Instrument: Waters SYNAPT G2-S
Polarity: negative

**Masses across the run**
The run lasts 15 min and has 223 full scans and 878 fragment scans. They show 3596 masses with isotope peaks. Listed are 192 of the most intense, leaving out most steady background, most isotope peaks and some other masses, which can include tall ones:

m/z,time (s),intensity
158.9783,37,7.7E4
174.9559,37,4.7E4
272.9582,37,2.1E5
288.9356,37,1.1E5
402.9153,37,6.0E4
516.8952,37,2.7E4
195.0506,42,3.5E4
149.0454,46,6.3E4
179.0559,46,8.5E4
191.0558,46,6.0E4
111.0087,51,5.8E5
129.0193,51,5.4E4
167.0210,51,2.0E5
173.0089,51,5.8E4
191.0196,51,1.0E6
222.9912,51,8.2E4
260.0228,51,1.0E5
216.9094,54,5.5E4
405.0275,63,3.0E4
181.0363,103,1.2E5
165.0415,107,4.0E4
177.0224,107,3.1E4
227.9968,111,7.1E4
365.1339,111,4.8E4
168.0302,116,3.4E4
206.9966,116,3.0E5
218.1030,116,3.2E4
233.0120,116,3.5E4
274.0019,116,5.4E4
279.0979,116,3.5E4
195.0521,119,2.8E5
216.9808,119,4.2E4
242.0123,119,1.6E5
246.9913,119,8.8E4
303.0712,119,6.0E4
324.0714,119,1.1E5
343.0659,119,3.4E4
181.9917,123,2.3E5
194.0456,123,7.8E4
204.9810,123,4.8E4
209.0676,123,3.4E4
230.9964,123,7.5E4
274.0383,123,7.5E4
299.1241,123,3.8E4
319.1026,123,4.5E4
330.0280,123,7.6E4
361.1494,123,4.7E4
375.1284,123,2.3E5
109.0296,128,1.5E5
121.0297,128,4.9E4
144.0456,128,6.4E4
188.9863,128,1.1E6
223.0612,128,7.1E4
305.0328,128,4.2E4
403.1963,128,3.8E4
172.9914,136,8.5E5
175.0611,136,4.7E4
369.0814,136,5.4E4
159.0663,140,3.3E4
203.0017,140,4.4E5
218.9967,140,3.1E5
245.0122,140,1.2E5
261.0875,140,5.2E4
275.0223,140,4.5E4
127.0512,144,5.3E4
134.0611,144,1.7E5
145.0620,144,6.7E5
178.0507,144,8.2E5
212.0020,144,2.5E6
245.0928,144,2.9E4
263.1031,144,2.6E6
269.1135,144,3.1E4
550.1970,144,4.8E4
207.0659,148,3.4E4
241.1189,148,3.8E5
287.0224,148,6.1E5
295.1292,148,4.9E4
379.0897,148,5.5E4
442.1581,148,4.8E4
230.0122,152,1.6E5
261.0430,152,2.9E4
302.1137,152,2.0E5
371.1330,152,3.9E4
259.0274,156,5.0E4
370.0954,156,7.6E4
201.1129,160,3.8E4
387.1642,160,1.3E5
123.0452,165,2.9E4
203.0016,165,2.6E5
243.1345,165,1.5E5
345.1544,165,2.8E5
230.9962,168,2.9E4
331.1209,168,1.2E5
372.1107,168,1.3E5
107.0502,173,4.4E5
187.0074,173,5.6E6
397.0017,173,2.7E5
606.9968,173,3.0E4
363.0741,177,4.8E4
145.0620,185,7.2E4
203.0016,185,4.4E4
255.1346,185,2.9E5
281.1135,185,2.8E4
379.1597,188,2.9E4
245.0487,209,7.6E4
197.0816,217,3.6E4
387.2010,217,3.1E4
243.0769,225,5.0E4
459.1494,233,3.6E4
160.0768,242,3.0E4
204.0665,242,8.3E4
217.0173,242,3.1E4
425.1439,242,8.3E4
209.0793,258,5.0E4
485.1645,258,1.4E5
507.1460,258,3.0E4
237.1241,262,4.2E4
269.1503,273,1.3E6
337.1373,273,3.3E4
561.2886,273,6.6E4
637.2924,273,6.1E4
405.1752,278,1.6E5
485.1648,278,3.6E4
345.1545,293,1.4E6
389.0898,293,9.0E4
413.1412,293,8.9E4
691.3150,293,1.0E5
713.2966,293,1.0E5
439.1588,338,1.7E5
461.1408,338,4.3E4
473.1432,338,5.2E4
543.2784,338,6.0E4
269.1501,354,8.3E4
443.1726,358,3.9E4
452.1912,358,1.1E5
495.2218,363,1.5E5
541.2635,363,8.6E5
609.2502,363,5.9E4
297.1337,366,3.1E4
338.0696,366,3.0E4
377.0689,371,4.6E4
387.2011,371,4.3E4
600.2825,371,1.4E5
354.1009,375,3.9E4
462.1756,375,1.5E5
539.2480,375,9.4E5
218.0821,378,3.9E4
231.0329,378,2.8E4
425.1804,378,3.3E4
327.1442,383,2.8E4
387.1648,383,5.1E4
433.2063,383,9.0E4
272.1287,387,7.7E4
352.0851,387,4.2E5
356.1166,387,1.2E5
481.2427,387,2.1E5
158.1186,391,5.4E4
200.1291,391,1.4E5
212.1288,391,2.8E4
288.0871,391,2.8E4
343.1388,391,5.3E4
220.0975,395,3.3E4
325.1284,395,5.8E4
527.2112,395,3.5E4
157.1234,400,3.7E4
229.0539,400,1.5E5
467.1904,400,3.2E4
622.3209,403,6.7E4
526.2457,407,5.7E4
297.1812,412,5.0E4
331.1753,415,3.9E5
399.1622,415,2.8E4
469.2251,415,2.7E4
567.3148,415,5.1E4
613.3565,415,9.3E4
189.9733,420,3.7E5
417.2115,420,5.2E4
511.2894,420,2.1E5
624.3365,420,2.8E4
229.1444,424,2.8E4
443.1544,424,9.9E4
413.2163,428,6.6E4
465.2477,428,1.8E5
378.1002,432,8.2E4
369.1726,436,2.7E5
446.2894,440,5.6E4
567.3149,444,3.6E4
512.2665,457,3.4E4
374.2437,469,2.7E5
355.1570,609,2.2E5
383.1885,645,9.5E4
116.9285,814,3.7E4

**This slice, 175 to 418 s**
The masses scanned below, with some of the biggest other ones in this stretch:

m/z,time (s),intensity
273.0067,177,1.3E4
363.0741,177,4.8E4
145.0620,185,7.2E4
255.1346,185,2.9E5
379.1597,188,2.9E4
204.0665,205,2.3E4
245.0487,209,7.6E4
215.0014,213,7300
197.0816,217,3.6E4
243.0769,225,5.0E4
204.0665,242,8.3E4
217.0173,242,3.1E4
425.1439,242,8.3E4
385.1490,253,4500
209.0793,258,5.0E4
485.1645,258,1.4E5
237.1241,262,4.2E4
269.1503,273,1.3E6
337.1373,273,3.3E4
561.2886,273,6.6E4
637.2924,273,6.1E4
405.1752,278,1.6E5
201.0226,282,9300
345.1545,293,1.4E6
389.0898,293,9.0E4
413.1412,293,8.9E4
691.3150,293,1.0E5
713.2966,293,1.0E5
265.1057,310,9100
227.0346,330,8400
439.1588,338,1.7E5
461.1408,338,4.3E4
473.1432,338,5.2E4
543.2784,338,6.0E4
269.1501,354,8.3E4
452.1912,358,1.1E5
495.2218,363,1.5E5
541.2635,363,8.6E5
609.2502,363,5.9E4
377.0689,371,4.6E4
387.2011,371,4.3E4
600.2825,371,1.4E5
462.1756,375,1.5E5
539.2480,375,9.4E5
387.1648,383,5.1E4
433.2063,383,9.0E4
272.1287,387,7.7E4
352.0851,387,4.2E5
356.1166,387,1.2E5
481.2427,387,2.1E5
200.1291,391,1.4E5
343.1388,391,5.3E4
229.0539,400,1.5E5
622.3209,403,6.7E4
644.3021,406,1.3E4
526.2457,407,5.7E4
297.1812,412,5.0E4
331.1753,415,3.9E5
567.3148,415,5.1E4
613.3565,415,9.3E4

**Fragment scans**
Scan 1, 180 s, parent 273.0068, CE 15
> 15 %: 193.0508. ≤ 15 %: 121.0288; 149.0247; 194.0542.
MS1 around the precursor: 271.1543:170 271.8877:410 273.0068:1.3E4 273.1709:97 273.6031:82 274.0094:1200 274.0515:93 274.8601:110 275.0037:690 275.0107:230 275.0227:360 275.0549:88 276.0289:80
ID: Ion C10H9O7S-, likely [M-H]- of C10H10O7S; structure open.
Peak formulas, by exact mass:
121.0288: C7H5O2- (loss of C3H4O5S)
149.0247: C8H5O3- (loss of C2H4O4S)
193.0508: C10H9O4- (loss of SO3)

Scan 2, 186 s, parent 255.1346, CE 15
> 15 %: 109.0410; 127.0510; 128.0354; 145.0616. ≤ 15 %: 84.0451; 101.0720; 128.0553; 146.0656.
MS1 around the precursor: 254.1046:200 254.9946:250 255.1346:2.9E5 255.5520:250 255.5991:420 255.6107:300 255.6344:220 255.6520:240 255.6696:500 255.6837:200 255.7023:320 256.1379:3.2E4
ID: Ion C12H19N2O4-, likely [M-H]- of C12H20N2O4; structure open.
Structure candidates for C12H20N2O4 [M-H]-, most likely first:
14% 5-amino-2-(hept-3-enoylamino)-5-oxopentanoic acid, CCCC=CCC(=O)NC(CCC(N)=O)C(=O)O (in silico)
11% N(2)-[(2E)-3-methylhex-2-enoyl]-glutamine, CCCC(C)=CC(=O)NC(CCC(N)=O)C(=O)O
75% not listed
Peak formulas, by exact mass:
84.0451: C4H6NO- (loss of C8H13NO3)
101.0720: C4H9N2O- (loss of C8H10O3)
109.0410: C5H5N2O- (loss of C7H14O3)
127.0510: C5H7N2O2- (loss of C7H12O2)
128.0354: C5H6NO3- (loss of C7H13NO)
145.0616: C5H9N2O3- (loss of C7H10O)

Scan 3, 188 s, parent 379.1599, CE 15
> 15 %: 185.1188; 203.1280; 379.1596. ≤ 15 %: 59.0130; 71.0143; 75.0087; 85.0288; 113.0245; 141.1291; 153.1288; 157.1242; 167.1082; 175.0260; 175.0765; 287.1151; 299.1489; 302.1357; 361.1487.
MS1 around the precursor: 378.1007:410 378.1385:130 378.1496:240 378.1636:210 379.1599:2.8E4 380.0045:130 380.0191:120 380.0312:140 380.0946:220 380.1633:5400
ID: Ion C16H27O10-, likely [M-H]- of C16H28O10; structure open.
Peak formulas, by exact mass:
59.0130: C2H3O2-
71.0143: C3H3O2-
75.0087: C2H3O3-
85.0288: C4H5O2-
113.0245: C5H5O3-
141.1291: C9H17O-
153.1288: C10H17O-
157.1242: C9H17O2-
167.1082: C10H15O2-
175.0260: C6H7O6-
175.0765: C11H11O2-
185.1188: C10H17O3- (loss of C6H10O7)
203.1280: C10H19O4- (loss of C6H8O6)
287.1151: C13H19O7- (loss of C3H8O3)
299.1489: C15H23O6- (loss of CH4O4)
361.1487: C16H25O9- (loss of H2O)
379.1596: precursor

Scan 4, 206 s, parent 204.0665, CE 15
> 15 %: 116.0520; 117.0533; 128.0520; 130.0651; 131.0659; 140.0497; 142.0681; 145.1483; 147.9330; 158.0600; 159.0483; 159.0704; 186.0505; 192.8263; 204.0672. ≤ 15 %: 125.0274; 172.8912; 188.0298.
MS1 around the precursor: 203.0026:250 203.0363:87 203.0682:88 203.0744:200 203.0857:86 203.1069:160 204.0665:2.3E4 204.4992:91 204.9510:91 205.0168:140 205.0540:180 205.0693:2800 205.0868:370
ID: Ion formula C11H10NO3-; adduct and structure open.
Peak formulas, by exact mass:
116.0520: C8H6N- (loss of C3H4O3)
128.0520: C9H6N- (loss of C2H4O3)
130.0651: C9H8N- (loss of C2H2O3)
140.0497: C10H6N- (loss of CH2O2 + H2O)
158.0600: C10H8NO- (loss of CH2O2)
204.0672: precursor

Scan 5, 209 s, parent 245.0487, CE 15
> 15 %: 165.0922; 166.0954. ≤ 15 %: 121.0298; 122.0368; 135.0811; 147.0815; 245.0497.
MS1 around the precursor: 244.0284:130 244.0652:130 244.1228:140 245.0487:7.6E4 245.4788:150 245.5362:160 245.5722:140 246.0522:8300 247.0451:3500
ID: Ion formula C10H13O5S-; adduct and structure open.
Peak formulas, by exact mass:
121.0298: C7H5O2- (loss of C3H8O3S)
165.0922: C10H13O2- (loss of SO3)
245.0497: precursor

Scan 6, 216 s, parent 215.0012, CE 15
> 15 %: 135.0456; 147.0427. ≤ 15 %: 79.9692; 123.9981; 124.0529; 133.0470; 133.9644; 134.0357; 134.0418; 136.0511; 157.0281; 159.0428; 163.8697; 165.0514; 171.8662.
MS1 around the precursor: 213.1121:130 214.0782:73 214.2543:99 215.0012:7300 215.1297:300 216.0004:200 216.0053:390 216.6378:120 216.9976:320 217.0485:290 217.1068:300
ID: Ion C8H7O5S-, likely [M-H]- of C8H8O5S; structure open.
Structure candidates for C8H8O5S [M-H]-, most likely first:
20% (5-ethenyl-2-hydroxyphenyl)oxidanesulfonic acid, C=Cc1ccc(O)c(OS(=O)(=O)O)c1
5% (4-ethenyl-2-hydroxyphenyl) hydrogen sulfate, C=Cc1ccc(OS(=O)(=O)O)c(O)c1 (in silico)
3% O=S(=O)(O)C=Cc1ccc(O)c(O)c1 (in silico)
72% not listed
Peak formulas, by exact mass:
135.0456: C8H7O2- (loss of SO3)

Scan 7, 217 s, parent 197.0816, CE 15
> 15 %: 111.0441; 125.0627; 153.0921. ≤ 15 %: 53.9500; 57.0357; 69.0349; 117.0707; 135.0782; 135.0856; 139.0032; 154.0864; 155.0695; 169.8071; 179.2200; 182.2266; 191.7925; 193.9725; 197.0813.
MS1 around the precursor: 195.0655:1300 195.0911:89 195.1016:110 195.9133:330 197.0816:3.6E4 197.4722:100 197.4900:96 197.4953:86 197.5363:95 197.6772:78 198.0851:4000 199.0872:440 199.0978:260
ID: Ion C10H13O4-, likely [M-H]- of C10H14O4; structure open.
Peak formulas, by exact mass:
57.0357: C3H5O- (loss of C7H8O3)
69.0349: C4H5O- (loss of C6H8O3)
111.0441: C6H7O2- (loss of C4H6O2)
117.0707: C9H9- (loss of CH4O4)
153.0921: C9H13O2- (loss of CO2)
197.0813: precursor

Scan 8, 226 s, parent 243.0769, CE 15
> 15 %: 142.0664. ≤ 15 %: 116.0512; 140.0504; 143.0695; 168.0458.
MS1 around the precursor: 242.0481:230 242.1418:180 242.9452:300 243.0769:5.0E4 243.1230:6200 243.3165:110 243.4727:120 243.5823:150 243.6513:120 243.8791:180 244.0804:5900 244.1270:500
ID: Ion C13H11N2O3-, likely [M-H]- of C13H12N2O3; structure open.
Structure candidates for C13H12N2O3 [M-H]-, most likely first:
30% Indolyl-3-acryloylglycine, O=C(O)CNC(=O)C=Cc1c[nH]c2ccccc12
28% 2-[3-(1H-indol-2-yl)prop-2-enoylamino]acetic acid, O=C(O)CNC(=O)C=Cc1cc2ccccc2[nH]1
42% not listed
Peak formulas, by exact mass:
140.0504: C10H6N- (loss of C3H5NO3)
142.0664: C10H8N- (loss of C3H3NO3)
168.0458: C11H6NO- (loss of C2H5NO2)

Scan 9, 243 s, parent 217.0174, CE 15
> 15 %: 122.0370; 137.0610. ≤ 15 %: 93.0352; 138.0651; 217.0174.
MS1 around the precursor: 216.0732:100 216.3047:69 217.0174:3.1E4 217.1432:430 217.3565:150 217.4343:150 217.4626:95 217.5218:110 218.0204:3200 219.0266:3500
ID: Ion C8H9O5S-, likely [M-H]- of C8H10O5S; structure open.
Structure candidates for C8H10O5S [M-H]-, most likely first:
18% (5-ethyl-2-hydroxyphenyl)oxidanesulfonic acid, CCc1ccc(O)c(OS(=O)(=O)O)c1
6% 2-methoxy-4-methylphenol sulfate, COc1cc(C)ccc1OS(=O)(=O)O
4% (4-ethyl-2-hydroxyphenyl) hydrogen sulfate, CCc1ccc(OS(=O)(=O)O)c(O)c1 (in silico)
72% not listed
Peak formulas, by exact mass:
93.0352: C6H5O- (loss of C2H4O4S)
137.0610: C8H9O2- (loss of SO3)
217.0174: precursor

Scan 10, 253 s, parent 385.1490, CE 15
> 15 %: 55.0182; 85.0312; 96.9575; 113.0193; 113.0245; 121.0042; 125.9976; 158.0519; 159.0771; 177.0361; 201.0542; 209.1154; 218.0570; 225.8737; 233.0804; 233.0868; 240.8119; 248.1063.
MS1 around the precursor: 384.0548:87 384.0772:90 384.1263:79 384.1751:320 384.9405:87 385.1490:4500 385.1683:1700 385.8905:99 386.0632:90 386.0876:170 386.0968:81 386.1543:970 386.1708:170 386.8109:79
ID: Losses from the precursor: C6H8O6 to 209.1154. Formula: undetermined. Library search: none.

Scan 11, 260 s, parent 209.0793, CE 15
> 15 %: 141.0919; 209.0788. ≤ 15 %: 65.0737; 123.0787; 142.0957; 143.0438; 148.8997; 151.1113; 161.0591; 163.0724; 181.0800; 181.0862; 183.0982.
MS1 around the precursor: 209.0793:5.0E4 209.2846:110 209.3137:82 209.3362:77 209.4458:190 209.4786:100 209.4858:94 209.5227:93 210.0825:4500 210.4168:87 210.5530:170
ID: Ion formula C9H14NaO4-; adduct and structure open. Another ion of the same compound would help confirm this.
Peak formulas, by exact mass:
141.0919: C8H13O2- (loss of CHNaO2)
209.0788: precursor

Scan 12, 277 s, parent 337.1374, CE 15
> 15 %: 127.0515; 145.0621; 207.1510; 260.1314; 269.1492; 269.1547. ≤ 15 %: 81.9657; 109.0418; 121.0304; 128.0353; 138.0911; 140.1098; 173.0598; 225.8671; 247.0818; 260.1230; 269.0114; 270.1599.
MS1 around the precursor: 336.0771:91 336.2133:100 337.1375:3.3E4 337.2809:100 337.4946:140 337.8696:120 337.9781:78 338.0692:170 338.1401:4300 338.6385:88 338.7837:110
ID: Ion C14H22N2NaO6-, likely [M-H+HCOONa]- of C13H22N2O4; structure open. Another ion of the same compound would help confirm this.
Peak formulas, by exact mass:
109.0418: C5H5N2O-
121.0304: C7H5O2-
127.0515: C5H7N2O2-
128.0353: C5H6NO3-
145.0621: C5H9N2O3- (loss of C9H13NaO3)
207.1510: C12H19N2O- (loss of C2H3NaO5)

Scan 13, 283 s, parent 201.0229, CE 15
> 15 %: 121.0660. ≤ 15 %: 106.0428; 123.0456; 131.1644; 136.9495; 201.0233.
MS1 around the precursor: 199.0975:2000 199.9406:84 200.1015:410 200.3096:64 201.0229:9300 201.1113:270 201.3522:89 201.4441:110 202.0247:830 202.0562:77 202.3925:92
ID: Ion C8H9O4S-, likely [M-H]- of C8H10O4S; structure open.
Structure candidates for C8H10O4S [M-H]-, most likely first:
26% 4-ethylphenyl hydrogen sulfate, CCc1ccc(OS(=O)(=O)O)cc1
15% 3-ethylphenyl sulfate, CCc1cccc(OS(=O)(=O)O)c1
7% (3-hydroxy-4-methoxyphenyl)methanesulfinic acid, COc1ccc(CS(=O)O)cc1O
52% not listed
Peak formulas, by exact mass:
121.0660: C8H9O- (loss of SO3)
123.0456: C7H7O2- (loss of CH2O2S)
201.0233: precursor

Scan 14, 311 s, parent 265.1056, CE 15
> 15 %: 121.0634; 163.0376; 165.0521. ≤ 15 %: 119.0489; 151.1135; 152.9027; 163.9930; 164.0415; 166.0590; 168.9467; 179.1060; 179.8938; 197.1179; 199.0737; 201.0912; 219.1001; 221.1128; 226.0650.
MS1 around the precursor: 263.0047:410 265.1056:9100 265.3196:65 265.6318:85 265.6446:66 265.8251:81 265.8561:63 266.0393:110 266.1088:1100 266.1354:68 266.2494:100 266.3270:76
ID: Ion formula C12H18NaO5-; adduct and structure open. Another ion of the same compound would help confirm this.
Peak formulas, by exact mass:
119.0489: C6H8NaO- (loss of C6H10O4)
121.0634: C6H10NaO- (loss of C6H8O4)
151.1135: C10H15O- (loss of C2H3NaO4)
163.0376: C7H8NaO3- (loss of C5H10O2)
165.0521: C7H10NaO3- (loss of C5H8O2)
179.1060: C9H16NaO2- (loss of C3H2O3)
201.0912: C11H14NaO2- (loss of CH2O2 + H2O)
219.1001: C11H16NaO3- (loss of CH2O2)

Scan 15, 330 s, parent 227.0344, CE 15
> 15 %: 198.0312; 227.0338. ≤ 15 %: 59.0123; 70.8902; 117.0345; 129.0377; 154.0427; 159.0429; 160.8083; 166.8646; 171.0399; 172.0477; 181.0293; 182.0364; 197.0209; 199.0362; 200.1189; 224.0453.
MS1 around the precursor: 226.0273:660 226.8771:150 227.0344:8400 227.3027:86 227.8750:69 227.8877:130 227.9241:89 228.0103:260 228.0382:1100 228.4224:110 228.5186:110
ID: Ion formula C13H7O4-; adduct and structure open.

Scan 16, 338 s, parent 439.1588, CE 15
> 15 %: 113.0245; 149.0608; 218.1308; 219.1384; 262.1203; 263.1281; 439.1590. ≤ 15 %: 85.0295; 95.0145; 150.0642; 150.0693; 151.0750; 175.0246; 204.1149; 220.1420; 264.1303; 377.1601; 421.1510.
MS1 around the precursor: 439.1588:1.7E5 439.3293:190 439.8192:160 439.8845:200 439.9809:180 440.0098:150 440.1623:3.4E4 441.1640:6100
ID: Ion C21H27O10-, likely [M-H]- of C21H28O10; structure open.
Structure candidates for C21H28O10 [M-H]-, most likely first:
44% gamma-CEHC glucuronide, Cc1c(OC2OC(C(=O)O)C(O)C(O)C2O)cc2c(c1C)OC(C)(CCC(=O)O)CC2
56% not listed
Peak formulas, by exact mass:
85.0295: C4H5O2-
113.0245: C5H5O3-
149.0608: C9H9O2-
175.0246: C6H7O6-
219.1384: C14H19O2-
263.1281: C15H19O4- (loss of C6H8O6)
377.1601: C20H25O7- (loss of CH2O3)
439.1590: precursor

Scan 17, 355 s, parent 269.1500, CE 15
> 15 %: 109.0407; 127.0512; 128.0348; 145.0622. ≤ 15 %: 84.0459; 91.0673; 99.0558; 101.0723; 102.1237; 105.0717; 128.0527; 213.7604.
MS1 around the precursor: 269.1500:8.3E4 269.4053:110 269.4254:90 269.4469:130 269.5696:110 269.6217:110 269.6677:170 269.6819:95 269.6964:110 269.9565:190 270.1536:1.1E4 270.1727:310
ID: Ion C13H21N2O4-, likely [M-H]- of C13H22N2O4; structure open.
Peak formulas, by exact mass:
84.0459: C4H6NO- (loss of C9H15NO3)
99.0558: C4H7N2O- (loss of C9H14O3)
101.0723: C4H9N2O- (loss of C9H12O3)
109.0407: C5H5N2O- (loss of C8H16O3)
127.0512: C5H7N2O2- (loss of C8H14O2)
128.0348: C5H6NO3- (loss of C8H15NO)
145.0622: C5H9N2O3- (loss of C8H12O)

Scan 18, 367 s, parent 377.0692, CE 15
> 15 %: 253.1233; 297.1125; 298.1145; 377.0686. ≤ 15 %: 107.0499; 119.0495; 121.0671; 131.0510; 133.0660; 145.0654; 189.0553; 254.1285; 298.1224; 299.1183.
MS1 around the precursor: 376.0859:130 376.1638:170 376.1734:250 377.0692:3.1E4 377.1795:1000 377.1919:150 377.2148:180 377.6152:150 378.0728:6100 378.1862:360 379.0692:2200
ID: Ion C18H17O7S-, likely [M-H]- of C18H18O7S; structure open.
Structure candidates for C18H18O7S [M-H]-, most likely first:
39% Enterolactone 3''-sulfate, O=C1OCC(Cc2cccc(OS(=O)(=O)O)c2)C1Cc1cccc(O)c1
33% Enterolactone 3'-sulfate, O=C1OCC(Cc2cccc(O)c2)C1Cc1cccc(OS(=O)(=O)O)c1
28% not listed
Peak formulas, by exact mass:
107.0499: C7H7O-
119.0495: C8H7O-
121.0671: C8H9O-
145.0654: C10H9O-
189.0553: C11H9O3- (loss of C7H8O4S)
253.1233: C17H17O2- (loss of CO5S)
297.1125: C18H17O4- (loss of SO3)
377.0686: precursor

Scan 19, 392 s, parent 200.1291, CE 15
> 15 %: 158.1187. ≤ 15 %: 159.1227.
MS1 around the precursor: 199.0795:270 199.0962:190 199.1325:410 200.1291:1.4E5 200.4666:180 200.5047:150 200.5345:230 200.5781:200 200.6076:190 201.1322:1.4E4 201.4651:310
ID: Ion C10H18NO3-, likely [M-H]- of C10H19NO3; structure open.
Structure candidates for C10H19NO3 [M-H]-, most likely first:
15% N-Acetylaminooctanoic acid, CCCCCCC(NC(C)=O)C(=O)O
3% 2-acetamido-6-methylheptanoic acid, CC(=O)NC(CCCC(C)C)C(=O)O
82% not listed
Peak formulas, by exact mass:
158.1187: C8H16NO2- (loss of C2H2O)

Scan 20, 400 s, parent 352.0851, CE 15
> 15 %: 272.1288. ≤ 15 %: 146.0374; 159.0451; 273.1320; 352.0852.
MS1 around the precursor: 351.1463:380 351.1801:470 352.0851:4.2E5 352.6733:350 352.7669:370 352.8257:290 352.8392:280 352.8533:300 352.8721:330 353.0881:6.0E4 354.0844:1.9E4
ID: Ion C16H18NO6S-, likely [M-H]- of C16H19NO6S; structure open.
Peak formulas, by exact mass:
159.0451: C10H7O2- (loss of C6H11NO4S)
272.1288: C16H18NO3- (loss of SO3)
352.0852: precursor

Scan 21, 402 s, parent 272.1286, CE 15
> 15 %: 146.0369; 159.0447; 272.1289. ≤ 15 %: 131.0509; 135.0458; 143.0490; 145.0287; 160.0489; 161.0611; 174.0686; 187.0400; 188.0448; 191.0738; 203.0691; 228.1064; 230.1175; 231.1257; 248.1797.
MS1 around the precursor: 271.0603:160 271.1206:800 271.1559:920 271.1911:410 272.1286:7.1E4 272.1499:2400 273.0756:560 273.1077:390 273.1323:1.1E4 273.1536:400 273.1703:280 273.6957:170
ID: Elutes with scan 20, whose fragments include this mass, so it may be a piece broken off in the ion source. Going by this scan only: Ion formula C16H18NO3-; adduct and structure open.
Peak formulas, by exact mass:
131.0509: C9H7O- (loss of C7H11NO2)
135.0458: C8H7O2- (loss of C8H11NO)
145.0287: C9H5O2- (loss of C7H13NO)
159.0447: C10H7O2- (loss of C6H11NO)
161.0611: C10H9O2- (loss of C6H9NO)
187.0400: C11H7O3- (loss of C5H11N)
230.1175: C14H16NO2- (loss of C2H2O)
272.1289: precursor

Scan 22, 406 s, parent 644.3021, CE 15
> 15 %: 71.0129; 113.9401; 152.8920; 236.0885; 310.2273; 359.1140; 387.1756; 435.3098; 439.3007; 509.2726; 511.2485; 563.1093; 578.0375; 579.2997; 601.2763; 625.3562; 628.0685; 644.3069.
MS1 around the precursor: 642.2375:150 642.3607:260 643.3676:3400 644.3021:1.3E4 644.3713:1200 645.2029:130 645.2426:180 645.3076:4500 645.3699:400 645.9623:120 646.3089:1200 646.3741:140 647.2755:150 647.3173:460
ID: Formula: undetermined. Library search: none.

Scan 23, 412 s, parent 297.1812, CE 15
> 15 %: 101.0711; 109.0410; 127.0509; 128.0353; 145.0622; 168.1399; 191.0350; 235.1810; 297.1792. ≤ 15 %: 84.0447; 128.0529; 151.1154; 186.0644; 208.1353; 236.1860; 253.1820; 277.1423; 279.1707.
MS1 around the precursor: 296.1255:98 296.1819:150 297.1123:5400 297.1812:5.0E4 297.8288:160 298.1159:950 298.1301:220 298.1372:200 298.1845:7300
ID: Tentative composition C15H25N2O4-.
Peak formulas, by exact mass:
84.0447: C4H6NO-
101.0711: C4H9N2O- (loss of C11H16O3)
109.0410: C5H5N2O- (loss of C10H20O3)
127.0509: C5H7N2O2- (loss of C10H18O2)
128.0353: C5H6NO3- (loss of C10H19NO)
145.0622: C5H9N2O3- (loss of C10H16O)
168.1399: C10H18NO- (loss of C5H7NO3)
208.1353: C12H18NO2- (loss of C3H7NO2)
235.1810: C14H23N2O- (loss of CH2O3)
279.1707: C15H23N2O3- (loss of H2O)
297.1792: precursor

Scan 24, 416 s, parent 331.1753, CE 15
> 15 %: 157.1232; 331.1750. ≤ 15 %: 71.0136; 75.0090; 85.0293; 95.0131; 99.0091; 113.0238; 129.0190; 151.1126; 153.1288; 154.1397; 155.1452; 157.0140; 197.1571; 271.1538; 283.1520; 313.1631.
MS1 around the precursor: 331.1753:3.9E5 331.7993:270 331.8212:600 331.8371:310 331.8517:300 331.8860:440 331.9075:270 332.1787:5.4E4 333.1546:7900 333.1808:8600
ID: Ion formula C16H27O7-; adduct and structure open.
Peak formulas, by exact mass:
71.0136: C3H3O2-
75.0090: C2H3O3-
85.0293: C4H5O2-
95.0131: C5H3O2-
99.0091: C4H3O3-
113.0238: C5H5O3-
129.0190: C5H5O4-
151.1126: C10H15O- (loss of C6H12O6)
153.1288: C10H17O- (loss of C6H10O6)
155.1452: C10H19O- (loss of C6H8O6)
157.0140: C6H5O5- (loss of C10H22O2)
157.1232: C9H17O2- (loss of C7H10O5)
271.1538: C14H23O5- (loss of C2H4O2)
331.1750: precursor

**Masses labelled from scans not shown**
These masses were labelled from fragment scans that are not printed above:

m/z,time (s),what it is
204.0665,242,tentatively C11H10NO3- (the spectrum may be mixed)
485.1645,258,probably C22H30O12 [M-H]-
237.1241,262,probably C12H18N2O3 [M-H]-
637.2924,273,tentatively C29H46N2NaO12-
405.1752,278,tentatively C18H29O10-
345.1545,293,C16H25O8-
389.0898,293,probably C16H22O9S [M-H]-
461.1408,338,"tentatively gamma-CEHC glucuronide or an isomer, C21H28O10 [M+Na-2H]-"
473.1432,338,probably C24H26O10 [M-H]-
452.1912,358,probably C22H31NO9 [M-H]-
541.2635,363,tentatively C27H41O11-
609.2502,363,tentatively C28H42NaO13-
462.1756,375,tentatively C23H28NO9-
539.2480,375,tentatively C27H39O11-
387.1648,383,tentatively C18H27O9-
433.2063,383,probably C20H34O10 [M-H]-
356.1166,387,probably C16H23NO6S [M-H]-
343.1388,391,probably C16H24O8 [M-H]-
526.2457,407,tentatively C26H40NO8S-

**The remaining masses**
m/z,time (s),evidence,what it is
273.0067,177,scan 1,probably C10H10O7S [M-H]-
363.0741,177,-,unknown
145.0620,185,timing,probably an in-source fragment of the molecule that gives 255.1346 (C12H20N2O4)
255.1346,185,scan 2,probably C12H20N2O4 [M-H]-
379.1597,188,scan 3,probably C16H28O10 [M-H]-
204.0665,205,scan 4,C11H10NO3-
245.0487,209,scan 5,C10H13O5S-
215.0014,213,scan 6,probably C8H8O5S [M-H]-
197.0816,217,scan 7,probably C10H14O4 [M-H]-
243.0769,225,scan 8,probably C13H12N2O3 [M-H]-
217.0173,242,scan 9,probably C8H10O5S [M-H]-
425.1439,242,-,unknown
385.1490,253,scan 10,unknown
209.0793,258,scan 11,probably C9H14NaO4-
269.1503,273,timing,probably [M-H]- of the molecule that gives 337.1373 (C13H22N2O4)
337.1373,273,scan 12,probably C13H22N2O4 [M-H+HCOONa]-
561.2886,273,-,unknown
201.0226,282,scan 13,probably C8H10O4S [M-H]-
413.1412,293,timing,probably [M-H+HCOONa]- of the molecule that gives 345.1545 (C16H26O8)
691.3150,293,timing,probably [2M-H]- of the molecule that gives 345.1545 (C16H26O8)
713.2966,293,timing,probably [2M+Na-2H]- of the molecule that gives 345.1545 (C16H26O8)
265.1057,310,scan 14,probably C12H18NaO5-
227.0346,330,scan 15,C13H7O4-
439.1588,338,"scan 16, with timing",probably [M-H]- of the molecule that gives 461.1408 (tentatively gamma-CEHC glucuronide or an isomer)
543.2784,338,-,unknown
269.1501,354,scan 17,probably C13H22N2O4 [M-H]-
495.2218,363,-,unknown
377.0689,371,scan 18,probably C18H18O7S [M-H]-
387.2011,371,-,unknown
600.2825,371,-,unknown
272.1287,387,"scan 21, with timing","C16H18NO3-, probably an in-source fragment of the molecule that gives 352.0851 (C16H19NO6S)"
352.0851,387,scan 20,probably C16H19NO6S [M-H]-
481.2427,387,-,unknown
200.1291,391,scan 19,probably C10H19NO3 [M-H]-
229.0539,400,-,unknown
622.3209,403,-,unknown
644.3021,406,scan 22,unknown
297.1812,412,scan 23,tentatively C15H25N2O4-
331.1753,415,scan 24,C16H27O7-
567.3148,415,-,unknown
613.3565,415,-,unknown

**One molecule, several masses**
- At 185 s, 2 masses probably come from one molecule, C12H20N2O4: 255.1346 [M-H]- and 145.0620 fragment.
- At 273 s, 2 masses probably come from one molecule, C13H22N2O4: 337.1373 [M-H+HCOONa]- and 269.1503 [M-H]-.
- At 293 s, 4 masses probably come from one molecule, C16H26O8: 345.1545 [M-H]-, 413.1412 [M-H+HCOONa]-, 691.3150 [2M-H]- and 713.2966 [2M+Na-2H]-.
- At 338 s, 2 masses probably come from one molecule, tentatively gamma-CEHC glucuronide or an isomer (C21H28O10): 461.1408 [M+Na-2H]- and 439.1588 [M-H]-.
- At 387 s, 2 masses probably come from one molecule, C16H19NO6S: 352.0851 [M-H]- and 272.1287 fragment.